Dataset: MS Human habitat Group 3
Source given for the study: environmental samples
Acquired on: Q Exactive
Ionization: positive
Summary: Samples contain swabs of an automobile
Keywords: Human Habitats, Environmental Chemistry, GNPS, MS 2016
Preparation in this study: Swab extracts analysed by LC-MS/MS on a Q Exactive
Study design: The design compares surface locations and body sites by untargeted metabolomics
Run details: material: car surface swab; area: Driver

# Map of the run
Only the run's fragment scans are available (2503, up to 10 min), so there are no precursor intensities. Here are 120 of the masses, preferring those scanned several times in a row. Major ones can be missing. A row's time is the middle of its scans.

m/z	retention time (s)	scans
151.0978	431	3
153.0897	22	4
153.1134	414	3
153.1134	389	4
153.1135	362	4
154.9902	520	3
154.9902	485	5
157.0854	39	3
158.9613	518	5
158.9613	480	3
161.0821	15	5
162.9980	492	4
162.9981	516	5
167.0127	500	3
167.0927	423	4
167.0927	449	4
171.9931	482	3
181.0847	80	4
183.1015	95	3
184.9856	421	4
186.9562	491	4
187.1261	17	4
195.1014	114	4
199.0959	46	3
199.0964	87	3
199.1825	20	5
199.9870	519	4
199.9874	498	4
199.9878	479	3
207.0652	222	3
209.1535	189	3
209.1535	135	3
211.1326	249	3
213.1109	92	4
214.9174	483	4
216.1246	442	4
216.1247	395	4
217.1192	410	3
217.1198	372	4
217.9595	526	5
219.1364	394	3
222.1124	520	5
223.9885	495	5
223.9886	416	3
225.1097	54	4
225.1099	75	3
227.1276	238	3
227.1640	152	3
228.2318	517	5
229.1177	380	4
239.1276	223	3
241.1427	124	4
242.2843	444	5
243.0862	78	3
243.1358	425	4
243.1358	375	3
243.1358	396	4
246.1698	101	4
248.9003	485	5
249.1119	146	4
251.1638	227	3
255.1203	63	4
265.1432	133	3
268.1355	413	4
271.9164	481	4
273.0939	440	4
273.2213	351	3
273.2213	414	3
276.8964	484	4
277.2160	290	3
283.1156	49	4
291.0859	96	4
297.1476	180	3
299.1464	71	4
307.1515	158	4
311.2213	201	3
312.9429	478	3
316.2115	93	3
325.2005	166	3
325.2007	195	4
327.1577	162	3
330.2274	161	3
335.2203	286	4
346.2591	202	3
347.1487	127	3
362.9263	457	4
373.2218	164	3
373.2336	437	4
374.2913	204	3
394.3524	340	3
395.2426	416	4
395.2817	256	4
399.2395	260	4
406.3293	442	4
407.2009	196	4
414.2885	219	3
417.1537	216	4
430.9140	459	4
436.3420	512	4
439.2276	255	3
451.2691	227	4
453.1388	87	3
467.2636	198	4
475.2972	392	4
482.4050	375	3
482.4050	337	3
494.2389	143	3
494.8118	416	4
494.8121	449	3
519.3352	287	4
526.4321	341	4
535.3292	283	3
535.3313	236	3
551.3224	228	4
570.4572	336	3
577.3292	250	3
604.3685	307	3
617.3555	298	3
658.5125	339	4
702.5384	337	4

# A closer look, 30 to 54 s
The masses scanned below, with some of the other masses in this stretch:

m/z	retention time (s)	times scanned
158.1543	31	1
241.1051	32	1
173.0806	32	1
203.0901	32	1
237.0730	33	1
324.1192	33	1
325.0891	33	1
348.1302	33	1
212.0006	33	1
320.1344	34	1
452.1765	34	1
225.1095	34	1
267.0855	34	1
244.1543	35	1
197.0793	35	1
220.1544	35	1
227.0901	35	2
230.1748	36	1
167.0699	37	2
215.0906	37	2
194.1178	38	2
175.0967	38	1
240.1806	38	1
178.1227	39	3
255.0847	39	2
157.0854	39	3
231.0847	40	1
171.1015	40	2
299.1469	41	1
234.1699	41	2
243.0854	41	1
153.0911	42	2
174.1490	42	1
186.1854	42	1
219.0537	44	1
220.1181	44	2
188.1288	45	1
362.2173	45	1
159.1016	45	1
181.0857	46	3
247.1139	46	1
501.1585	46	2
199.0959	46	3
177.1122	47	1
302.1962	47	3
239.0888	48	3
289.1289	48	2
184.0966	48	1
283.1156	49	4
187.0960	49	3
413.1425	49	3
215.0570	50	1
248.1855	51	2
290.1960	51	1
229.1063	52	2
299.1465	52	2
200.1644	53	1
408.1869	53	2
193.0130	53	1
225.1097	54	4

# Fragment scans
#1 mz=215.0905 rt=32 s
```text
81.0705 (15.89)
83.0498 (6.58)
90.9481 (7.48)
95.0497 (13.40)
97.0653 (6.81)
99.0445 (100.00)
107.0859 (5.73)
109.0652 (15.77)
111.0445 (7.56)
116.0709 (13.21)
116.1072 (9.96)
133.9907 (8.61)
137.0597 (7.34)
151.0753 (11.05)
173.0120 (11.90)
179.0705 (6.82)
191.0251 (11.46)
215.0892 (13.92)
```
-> Ion formula probably C10H15O5+. Another ion of the same compound would help confirm this. Confidence 0.85.
Peak assignments: 81.0705 C6H9+; 83.0498 C5H7O+; 95.0497 C6H7O+; 97.0653 C6H9O+; 99.0445 C5H7O2+; 107.0859 C8H11+; 109.0652 C7H9O+; 111.0445 C6H7O2+; 137.0597 C8H9O2+ loss of C2H6O3; 151.0753 C9H11O2+ loss of CH2O2 + H2O; 179.0705 C10H11O3+ loss of 2 H2O; 215.0892 C10H15O5+ (precursor)

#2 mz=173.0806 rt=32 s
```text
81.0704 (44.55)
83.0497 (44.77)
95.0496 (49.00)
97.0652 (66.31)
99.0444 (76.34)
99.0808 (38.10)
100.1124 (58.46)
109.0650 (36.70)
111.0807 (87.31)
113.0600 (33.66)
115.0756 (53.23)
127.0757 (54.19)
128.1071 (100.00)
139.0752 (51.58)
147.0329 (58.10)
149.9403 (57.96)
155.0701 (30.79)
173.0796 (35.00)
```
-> Ion formula C8H13O4+; adduct and structure open. This scan alone may not settle the call. Confidence 0.97.
Peak assignments: 81.0704 C6H9+ loss of C2H4O4; 83.0497 C5H7O+ loss of C3H6O3; 95.0496 C6H7O+ loss of C2H6O3; 97.0652 C6H9O+ loss of C2H4O3; 99.0444 C5H7O2+ loss of C3H6O2; 99.0808 C6H11O+ loss of C2H2O3; 109.0650 C7H9O+ loss of CH2O2 + H2O; 111.0807 C7H11O+ loss of CH2O3; 113.0600 C6H9O2+ loss of C2H4O2; 115.0756 C6H11O2+ loss of C2H2O2; 127.0757 C7H11O2+ loss of CH2O2; 155.0701 C8H11O3+ loss of H2O; 173.0796 C8H13O4+ (precursor)

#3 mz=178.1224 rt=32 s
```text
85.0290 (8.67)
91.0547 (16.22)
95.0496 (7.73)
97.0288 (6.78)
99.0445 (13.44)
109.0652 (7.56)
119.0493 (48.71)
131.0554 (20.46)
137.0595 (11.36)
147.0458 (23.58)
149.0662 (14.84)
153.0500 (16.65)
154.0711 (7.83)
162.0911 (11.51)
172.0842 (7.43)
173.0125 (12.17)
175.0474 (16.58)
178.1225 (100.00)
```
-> C11H16NO+; most likely C11H15NO as [M+H]+. No structure assigned.

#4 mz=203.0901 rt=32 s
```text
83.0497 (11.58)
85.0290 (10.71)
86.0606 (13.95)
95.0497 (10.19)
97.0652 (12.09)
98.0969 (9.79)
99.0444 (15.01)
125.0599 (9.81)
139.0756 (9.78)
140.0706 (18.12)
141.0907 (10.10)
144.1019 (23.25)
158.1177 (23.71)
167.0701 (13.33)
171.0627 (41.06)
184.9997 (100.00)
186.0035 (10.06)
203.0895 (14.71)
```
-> Mass differences fit 2 H2O to 167.0701. Fragments with one fitting formula: 140.0706 C7H10NO2+, 125.0599 C7H9O2+, 99.0444 C5H7O2+, 98.0969 C6H12N+, 97.0652 C6H9O+, 95.0497 C6H7O+, 86.0606 C4H8NO+, 85.0290 C4H5O2+, 83.0497 C5H7O+. No formula scored well. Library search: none.

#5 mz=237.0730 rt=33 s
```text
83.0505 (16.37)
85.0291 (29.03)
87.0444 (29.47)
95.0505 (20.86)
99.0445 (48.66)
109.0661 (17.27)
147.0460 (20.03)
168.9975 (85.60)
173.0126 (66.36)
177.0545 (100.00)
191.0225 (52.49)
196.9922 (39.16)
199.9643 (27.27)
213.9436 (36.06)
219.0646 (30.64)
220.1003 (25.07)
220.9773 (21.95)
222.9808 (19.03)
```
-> Ion formula probably C10H14NaO5+. Another ion of the same compound would help confirm this. Some main peaks are unassigned, so the spectrum may be mixed.

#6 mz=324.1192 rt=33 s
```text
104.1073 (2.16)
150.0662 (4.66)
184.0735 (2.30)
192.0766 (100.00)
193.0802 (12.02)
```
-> Mass differences fit C5H8O4 to 192.0766. Candidate ion formulas, none certain: C14H18N3O6+, score 0.61. If right, neutral C14H17N3O6, [M+H]+. Under C14H18N3O6+: peaks explained: 192.0766 C9H10N3O2+, 150.0662 C7H8N3O+. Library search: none.

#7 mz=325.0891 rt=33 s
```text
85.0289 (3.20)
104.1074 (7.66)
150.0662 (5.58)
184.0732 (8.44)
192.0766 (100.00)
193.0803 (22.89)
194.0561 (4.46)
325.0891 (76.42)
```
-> Ion formula probably C13H18NaO8+. Confidence 0.85.

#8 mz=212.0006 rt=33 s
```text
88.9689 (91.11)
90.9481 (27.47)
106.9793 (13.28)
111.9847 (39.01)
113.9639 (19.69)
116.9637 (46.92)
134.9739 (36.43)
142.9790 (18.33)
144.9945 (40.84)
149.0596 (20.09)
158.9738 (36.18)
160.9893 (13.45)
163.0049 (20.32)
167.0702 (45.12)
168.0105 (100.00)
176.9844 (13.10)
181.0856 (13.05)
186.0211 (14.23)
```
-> Probably not a sample metabolite as such: iron adduct ion, FeC7H10NO3+. Confidence 0.93.

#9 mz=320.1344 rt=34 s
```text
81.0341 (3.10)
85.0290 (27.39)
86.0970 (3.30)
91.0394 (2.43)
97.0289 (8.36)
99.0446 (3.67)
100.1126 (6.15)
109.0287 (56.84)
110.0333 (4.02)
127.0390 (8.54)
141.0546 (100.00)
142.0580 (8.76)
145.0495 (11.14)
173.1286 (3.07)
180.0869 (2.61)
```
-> C13H22NO8+; most likely C13H18O8 as [M+NH4]+. No structure assigned. Confidence 1.00. Likely class: Organooxygen compounds.
Peak assignments: 85.0290 C4H5O2+; 97.0289 C5H5O2+; 109.0287 C6H5O2+; 127.0390 C6H7O3+; 141.0546 C7H9O3+; 145.0495 C6H9O4+
Structure candidates for C13H18O8 [M+NH4]+, most likely first: 0.26 Methoxybenzenediol + O-Hex, COc1cc(O)ccc1OC1OC(CO)C(O)C(O)C1O; 0.13 COc1cc(O)cc(OC2OC(CO)C(O)C(O)C2O)c1; 0.12 Tachioside, COc1cc(OC2OC(CO)C(O)C(O)C2O)ccc1O; 0.07 COc1ccc(O)c(OC2OC(CO)C(O)C(O)C2O)c1; 0.06 COc1c(O)cccc1OC1OC(CO)C(O)C(O)C1O; 0.36 other

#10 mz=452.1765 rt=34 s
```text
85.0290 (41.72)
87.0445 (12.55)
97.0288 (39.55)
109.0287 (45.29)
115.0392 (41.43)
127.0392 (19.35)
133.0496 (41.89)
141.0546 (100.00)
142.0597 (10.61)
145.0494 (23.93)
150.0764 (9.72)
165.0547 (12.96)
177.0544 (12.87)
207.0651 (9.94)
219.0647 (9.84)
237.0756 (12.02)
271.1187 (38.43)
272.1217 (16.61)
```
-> C18H30NO12+; most likely C18H26O12 as [M+NH4]+. No structure assigned. Confidence 0.99.
Peak assignments: 85.0290 C4H5O2+; 87.0445 C4H7O2+; 97.0288 C5H5O2+; 109.0287 C6H5O2+; 115.0392 C5H7O3+; 127.0392 C6H7O3+; 133.0496 C5H9O4+; 141.0546 C7H9O3+; 145.0494 C6H9O4+; 150.0764 C5H12NO4+; 165.0547 C9H9O3+; 177.0544 C10H9O3+; 207.0651 C11H11O4+; 219.0647 C12H11O4+; 237.0756 C12H13O5+; 271.1187 C13H19O6+

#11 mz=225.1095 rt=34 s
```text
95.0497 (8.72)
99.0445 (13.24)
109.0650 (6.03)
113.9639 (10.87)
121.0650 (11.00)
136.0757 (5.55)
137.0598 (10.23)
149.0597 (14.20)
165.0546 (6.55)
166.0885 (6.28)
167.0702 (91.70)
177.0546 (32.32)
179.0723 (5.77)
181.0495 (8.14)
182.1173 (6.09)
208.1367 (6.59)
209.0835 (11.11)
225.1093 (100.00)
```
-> Ion formula probably C10H18NaO4+.

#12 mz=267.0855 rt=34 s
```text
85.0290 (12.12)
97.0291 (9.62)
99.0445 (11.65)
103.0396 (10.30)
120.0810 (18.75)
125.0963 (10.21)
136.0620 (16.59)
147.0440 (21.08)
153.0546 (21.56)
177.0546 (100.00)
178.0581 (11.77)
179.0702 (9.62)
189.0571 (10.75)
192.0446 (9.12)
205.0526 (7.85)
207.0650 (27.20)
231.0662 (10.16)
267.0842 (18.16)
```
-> Mass differences fit C2H4O2 to 207.0650. Fragments with one fitting formula: 153.0546 C8H9O3+, 136.0620 C5H6N5+, 120.0810 C8H10N+, 103.0396 C4H7O3+, 99.0445 C5H7O2+, 97.0291 C5H5O2+, 85.0290 C4H5O2+. Commonly read as 136.0620 (protonated adenine), 120.0810 (phenylalanine immonium), though other structures fit. Candidate ion formulas, none certain: C13H15O6+, score 0.34. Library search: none.

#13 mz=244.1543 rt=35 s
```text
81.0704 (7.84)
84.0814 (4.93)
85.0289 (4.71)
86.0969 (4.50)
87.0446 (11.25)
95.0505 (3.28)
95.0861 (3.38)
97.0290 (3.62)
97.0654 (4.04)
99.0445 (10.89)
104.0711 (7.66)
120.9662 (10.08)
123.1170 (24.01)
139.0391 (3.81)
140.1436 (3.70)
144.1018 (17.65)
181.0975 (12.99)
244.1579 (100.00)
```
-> Fragments with one fitting formula: 144.1018 C7H14NO2+, 140.1436 C9H18N+, 123.1170 C9H15+, 104.0711 C4H10NO2+, 99.0445 C5H7O2+, 97.0654 C6H9O+, 97.0290 C5H5O2+, 95.0861 C7H11+, 87.0446 C4H7O2+, 86.0969 C5H12N+, 85.0289 C4H5O2+, 84.0814 C5H10N+, 81.0704 C6H9+. Commonly read as 86.0969 (leucine or isoleucine immonium), 84.0814 (lysine or pipecolate immonium), though other structures fit. No formula scored well. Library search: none.

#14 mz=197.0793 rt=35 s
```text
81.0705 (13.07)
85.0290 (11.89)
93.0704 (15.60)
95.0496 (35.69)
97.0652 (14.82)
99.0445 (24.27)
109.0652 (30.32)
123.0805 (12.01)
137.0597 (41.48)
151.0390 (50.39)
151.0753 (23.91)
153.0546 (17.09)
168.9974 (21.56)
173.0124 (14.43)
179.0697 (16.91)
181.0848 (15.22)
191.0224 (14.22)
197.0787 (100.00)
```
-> Ion formula probably C8H14NaO4+. Another ion of the same compound would help confirm this. Confidence 0.76.
Peak assignments: 81.0705 C6H9+; 85.0290 C4H5O2+; 93.0704 C7H9+; 95.0496 C6H7O+; 97.0652 C6H9O+; 99.0445 C5H7O2+ loss of C3H7NaO2; 109.0652 C7H9O+; 137.0597 C8H9O2+; 197.0787 C8H14NaO4+ (precursor)

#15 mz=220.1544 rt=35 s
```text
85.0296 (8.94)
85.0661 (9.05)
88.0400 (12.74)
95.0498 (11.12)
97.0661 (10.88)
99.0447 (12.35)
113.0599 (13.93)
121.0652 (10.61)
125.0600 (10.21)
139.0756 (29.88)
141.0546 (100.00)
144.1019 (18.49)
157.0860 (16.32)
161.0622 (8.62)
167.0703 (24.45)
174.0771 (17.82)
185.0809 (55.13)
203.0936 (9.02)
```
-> Ion formula C10H22NO4+; adduct and structure open. Another ion of the same compound would help confirm this. Some main peaks are unassigned, so the spectrum may be mixed.

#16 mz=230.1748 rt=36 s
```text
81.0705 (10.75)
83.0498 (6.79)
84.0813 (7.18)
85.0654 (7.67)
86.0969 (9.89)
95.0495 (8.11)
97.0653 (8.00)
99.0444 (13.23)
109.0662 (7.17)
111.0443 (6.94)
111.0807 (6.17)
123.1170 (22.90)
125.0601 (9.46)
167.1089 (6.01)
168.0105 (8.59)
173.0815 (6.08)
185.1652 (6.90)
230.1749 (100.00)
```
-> Ion formula C12H24NO3+; adduct and structure open.

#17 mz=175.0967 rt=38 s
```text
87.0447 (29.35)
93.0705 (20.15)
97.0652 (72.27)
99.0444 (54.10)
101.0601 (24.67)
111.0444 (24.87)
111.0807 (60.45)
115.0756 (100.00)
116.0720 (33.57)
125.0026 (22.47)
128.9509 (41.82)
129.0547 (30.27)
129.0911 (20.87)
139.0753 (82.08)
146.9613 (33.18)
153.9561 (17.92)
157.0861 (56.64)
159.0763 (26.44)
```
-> Ion formula C8H15O4+; adduct and structure open. Confidence 1.00.
Peak assignments: 87.0447 C4H7O2+ loss of C4H8O2; 93.0705 C7H9+; 97.0652 C6H9O+ loss of C2H6O3; 99.0444 C5H7O2+ loss of C3H8O2; 101.0601 C5H9O2+ loss of C3H6O2; 111.0444 C6H7O2+; 111.0807 C7H11O+ loss of CH2O2 + H2O; 115.0756 C6H11O2+ loss of C2H4O2; 129.0547 C6H9O3+ loss of C2H6O; 129.0911 C7H13O2+ loss of CH2O2; 139.0753 C8H11O2+ loss of 2 H2O; 157.0861 C8H13O3+ loss of H2O

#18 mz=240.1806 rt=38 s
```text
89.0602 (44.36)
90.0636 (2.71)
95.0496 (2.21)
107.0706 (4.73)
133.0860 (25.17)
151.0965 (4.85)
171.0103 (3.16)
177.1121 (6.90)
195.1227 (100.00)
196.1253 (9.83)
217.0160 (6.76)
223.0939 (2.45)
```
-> Likely 3,6,9,12-Tetraoxatetradecan-1-ol, CCOCCOCCOCCOCCO (C10H22O5, [M+NH4]+). Confidence 0.72. Likely class: Organooxygen compounds.
Peak assignments: 89.0602 C4H9O2+; 107.0706 C4H11O3+; 151.0965 C6H15O4+ loss of C4H11NO; 177.1121 C8H17O4+; 195.1227 C8H19O5+ loss of C2H7N
Structure candidates for C10H22O5 [M+NH4]+, most likely first: 0.72 3,6,9,12-Tetraoxatetradecan-1-ol, CCOCCOCCOCCOCCO; 0.28 other

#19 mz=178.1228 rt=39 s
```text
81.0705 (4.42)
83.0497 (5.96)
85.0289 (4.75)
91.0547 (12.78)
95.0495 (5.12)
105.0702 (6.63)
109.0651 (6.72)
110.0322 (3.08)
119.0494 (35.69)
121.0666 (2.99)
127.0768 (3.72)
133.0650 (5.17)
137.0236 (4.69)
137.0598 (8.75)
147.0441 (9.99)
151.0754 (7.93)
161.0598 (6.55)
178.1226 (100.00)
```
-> Ion formula C11H16NO+; adduct and structure open. Confidence 0.95.
Peak assignments: 81.0705 C6H9+ loss of C5H7NO; 83.0497 C5H7O+ loss of C6H9N; 91.0547 C7H7+ loss of C4H9NO; 95.0495 C6H7O+ loss of C5H9N; 105.0702 C8H9+ loss of C3H7NO; 109.0651 C7H9O+ loss of C4H7N; 119.0494 C8H7O+ loss of C3H9N; 133.0650 C9H9O+ loss of C2H7N; 178.1226 C11H16NO+ (precursor)

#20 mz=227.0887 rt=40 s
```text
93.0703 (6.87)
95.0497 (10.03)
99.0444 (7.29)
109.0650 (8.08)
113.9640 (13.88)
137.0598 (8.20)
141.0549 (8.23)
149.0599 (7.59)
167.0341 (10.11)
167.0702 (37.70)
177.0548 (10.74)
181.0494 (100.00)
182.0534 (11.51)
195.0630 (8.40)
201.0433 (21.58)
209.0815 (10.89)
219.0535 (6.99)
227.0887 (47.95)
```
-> Ion formula C9H16NaO5+; adduct and structure open. Another ion of the same compound would help confirm this. Some main peaks are unassigned, so the spectrum may be mixed.

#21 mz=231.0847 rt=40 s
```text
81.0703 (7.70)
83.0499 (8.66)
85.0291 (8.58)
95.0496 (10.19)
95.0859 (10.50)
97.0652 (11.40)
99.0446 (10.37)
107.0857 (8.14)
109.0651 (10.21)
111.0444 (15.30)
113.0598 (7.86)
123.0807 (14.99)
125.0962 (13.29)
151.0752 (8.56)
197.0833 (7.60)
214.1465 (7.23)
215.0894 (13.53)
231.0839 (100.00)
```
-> Fragments with one fitting formula: 113.0598 C6H9O2+, 111.0444 C6H7O2+, 109.0651 C7H9O+, 107.0857 C8H11+, 97.0652 C6H9O+, 95.0859 C7H11+, 95.0496 C6H7O+, 81.0703 C6H9+. No formula scored well. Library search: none.

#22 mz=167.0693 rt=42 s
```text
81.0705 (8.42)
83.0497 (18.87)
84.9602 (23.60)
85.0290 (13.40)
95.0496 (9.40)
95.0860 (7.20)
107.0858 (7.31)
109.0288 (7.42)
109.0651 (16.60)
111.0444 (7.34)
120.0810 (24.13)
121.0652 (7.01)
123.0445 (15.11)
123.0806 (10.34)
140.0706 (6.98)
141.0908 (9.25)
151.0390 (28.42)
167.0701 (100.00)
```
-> Mass differences fit CH2O2 to 121.0652. Fragments with one fitting formula: 123.0445 C7H7O2+, 121.0652 C8H9O+, 111.0444 C6H7O2+, 109.0651 C7H9O+, 109.0288 C6H5O2+, 107.0858 C8H11+, 95.0860 C7H11+, 95.0496 C6H7O+, 85.0290 C4H5O2+, 83.0497 C5H7O+, 81.0705 C6H9+. No formula scored well. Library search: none.

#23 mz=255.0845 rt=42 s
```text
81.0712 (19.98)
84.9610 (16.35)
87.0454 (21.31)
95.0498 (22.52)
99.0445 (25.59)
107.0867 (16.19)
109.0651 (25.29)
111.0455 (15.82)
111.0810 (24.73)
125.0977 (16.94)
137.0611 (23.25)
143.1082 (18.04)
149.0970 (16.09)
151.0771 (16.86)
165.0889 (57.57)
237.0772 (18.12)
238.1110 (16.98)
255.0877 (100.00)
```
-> Fragments with one fitting formula: 111.0810 C7H11O+, 109.0651 C7H9O+, 99.0445 C5H7O2+, 95.0498 C6H7O+. No formula scored well. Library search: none.

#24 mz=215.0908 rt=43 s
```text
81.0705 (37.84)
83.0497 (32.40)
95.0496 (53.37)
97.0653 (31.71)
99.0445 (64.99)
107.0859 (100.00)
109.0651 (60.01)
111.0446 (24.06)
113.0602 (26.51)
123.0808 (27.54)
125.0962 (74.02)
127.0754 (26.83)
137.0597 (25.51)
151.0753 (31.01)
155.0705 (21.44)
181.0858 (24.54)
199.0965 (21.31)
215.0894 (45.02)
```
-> Ion formula probably C10H15O5+. Confidence 0.58.
Peak assignments: 81.0705 C6H9+; 83.0497 C5H7O+; 95.0496 C6H7O+; 97.0653 C6H9O+; 99.0445 C5H7O2+; 107.0859 C8H11+; 109.0651 C7H9O+; 111.0446 C6H7O2+; 113.0602 C6H9O2+; 127.0754 C7H11O2+ loss of C3H4O3; 137.0597 C8H9O2+ loss of C2H6O3; 151.0753 C9H11O2+ loss of CH2O2 + H2O; 155.0705 C8H11O3+ loss of C2H4O2; 215.0894 C10H15O5+ (precursor)

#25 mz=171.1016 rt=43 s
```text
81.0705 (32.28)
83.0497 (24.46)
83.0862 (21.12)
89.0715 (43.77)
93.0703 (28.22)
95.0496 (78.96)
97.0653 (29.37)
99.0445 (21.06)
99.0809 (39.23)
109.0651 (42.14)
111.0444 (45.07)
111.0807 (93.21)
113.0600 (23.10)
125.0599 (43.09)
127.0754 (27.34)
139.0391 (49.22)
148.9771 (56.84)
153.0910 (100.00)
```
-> Ion formula C9H15O3+; adduct and structure open. Confidence 1.00.
Peak assignments: 81.0705 C6H9+ loss of C3H6O3; 83.0497 C5H7O+ loss of C4H8O2; 83.0862 C6H11+ loss of C3H4O3; 93.0703 C7H9+ loss of C2H6O3; 95.0496 C6H7O+ loss of C3H8O2; 97.0653 C6H9O+ loss of C3H6O2; 99.0445 C5H7O2+ loss of C4H8O; 99.0809 C6H11O+ loss of C3H4O2; 109.0651 C7H9O+ loss of C2H6O2; 111.0444 C6H7O2+ loss of C3H8O; 111.0807 C7H11O+ loss of C2H4O2; 113.0600 C6H9O2+ loss of C3H6O; 125.0599 C7H9O2+ loss of C2H6O; 127.0754 C7H11O2+ loss of C2H4O; 153.0910 C9H13O2+ loss of H2O

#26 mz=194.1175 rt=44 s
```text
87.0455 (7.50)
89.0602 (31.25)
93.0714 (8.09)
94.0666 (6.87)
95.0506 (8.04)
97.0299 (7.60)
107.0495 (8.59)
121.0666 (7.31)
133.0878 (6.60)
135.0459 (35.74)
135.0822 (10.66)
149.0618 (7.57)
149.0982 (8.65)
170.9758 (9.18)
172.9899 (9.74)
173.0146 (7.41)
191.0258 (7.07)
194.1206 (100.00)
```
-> Fragments with one fitting formula: 107.0495 C7H7O+, 89.0602 C4H9O2+. Commonly read as 89.0602 (polyethylene glycol unit), though other structures fit. No formula scored well. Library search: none.

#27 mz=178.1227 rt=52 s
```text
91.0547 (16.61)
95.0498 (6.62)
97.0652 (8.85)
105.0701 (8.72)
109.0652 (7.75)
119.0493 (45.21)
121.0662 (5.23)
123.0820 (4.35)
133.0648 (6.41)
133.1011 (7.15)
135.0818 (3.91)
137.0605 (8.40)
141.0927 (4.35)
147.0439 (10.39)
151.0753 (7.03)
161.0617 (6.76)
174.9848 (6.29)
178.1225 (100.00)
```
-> Ion formula probably C11H16NO+. Confidence 0.81.
Peak assignments: 91.0547 C7H7+ loss of C4H9NO; 95.0498 C6H7O+ loss of C5H9N; 97.0652 C6H9O+ loss of C5H7N; 105.0701 C8H9+ loss of C3H7NO; 109.0652 C7H9O+ loss of C4H7N; 119.0493 C8H7O+ loss of C3H9N; 133.0648 C9H9O+ loss of C2H7N; 178.1225 C11H16NO+ (precursor)

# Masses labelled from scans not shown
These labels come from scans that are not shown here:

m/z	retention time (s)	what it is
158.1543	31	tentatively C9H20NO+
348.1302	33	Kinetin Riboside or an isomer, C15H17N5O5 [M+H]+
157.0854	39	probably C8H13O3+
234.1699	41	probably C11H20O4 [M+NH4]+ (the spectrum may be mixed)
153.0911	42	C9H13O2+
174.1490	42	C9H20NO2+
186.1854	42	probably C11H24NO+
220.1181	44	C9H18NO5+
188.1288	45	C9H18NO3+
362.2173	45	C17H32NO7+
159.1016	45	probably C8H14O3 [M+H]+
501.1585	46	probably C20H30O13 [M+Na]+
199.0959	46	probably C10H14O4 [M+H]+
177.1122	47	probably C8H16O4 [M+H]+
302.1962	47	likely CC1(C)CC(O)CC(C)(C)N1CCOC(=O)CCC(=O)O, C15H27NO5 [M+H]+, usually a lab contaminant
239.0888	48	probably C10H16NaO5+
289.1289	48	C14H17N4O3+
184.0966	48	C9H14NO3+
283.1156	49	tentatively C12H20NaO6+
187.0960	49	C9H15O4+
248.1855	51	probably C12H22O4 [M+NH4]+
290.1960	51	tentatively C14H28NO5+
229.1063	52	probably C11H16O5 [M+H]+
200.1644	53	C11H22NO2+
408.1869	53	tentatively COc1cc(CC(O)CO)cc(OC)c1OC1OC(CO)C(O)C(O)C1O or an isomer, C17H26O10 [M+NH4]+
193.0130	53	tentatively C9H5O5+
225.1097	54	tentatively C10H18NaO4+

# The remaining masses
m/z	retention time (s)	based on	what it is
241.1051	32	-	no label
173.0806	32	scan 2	probably C8H13O4+
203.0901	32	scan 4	no label
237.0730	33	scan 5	tentatively C10H14NaO5+ (the spectrum may be mixed)
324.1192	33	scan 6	no label
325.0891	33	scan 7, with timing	probably [M+Na]+ of the molecule that gives 320.1344 (C13H18O8)
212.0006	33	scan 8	probably an iron adduct ion
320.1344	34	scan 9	probably C13H18O8 [M+NH4]+
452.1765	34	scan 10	probably C18H26O12 [M+NH4]+
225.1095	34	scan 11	tentatively C10H18NaO4+
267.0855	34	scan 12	no label
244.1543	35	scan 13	no label
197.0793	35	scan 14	tentatively C8H14NaO4+
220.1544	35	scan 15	probably C10H22NO4+ (the spectrum may be mixed)
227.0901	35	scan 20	probably C9H16NaO5+ (the spectrum may be mixed)
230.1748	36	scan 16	probably C12H24NO3+
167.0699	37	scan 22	no label
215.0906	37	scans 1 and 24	tentatively C10H15O5+
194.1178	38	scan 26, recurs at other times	no label (perhaps background, or a peak's tail)
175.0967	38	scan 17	C8H15O4+
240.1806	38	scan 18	likely 3,6,9,12-Tetraoxatetradecan-1-ol, C10H22O5 [M+NH4]+, usually a lab contaminant
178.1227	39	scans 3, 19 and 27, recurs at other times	probably C11H15NO [M+H]+ (perhaps background, or a peak's tail)
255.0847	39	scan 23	no label
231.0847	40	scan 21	no label
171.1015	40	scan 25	C9H15O3+
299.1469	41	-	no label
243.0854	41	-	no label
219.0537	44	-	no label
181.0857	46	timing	probably [M+H-H2O]+ of the molecule that gives 199.0959 (C10H14O4)
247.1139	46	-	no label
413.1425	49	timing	probably [M+Na]+ of the molecule that gives 408.1869 (tentatively COc1cc(CC(O)CO)cc(OC)c1OC1OC(CO)C(O)C(O)C1O or an isomer)
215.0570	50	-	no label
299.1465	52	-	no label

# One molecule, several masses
- At 34 s, 2 masses probably come from one molecule, C13H18O8: 320.1344 [M+NH4]+ and 325.0891 [M+Na]+.
- At 46 s, 2 masses probably come from one molecule, C10H14O4: 199.0959 [M+H]+ and 181.0857 [M+H-H2O]+.
- At 53 s, 2 masses probably come from one molecule, tentatively COc1cc(CC(O)CO)cc(OC)c1OC1OC(CO)C(O)C(O)C1O or an isomer (C17H26O10): 408.1869 [M+NH4]+ and 413.1425 [M+Na]+.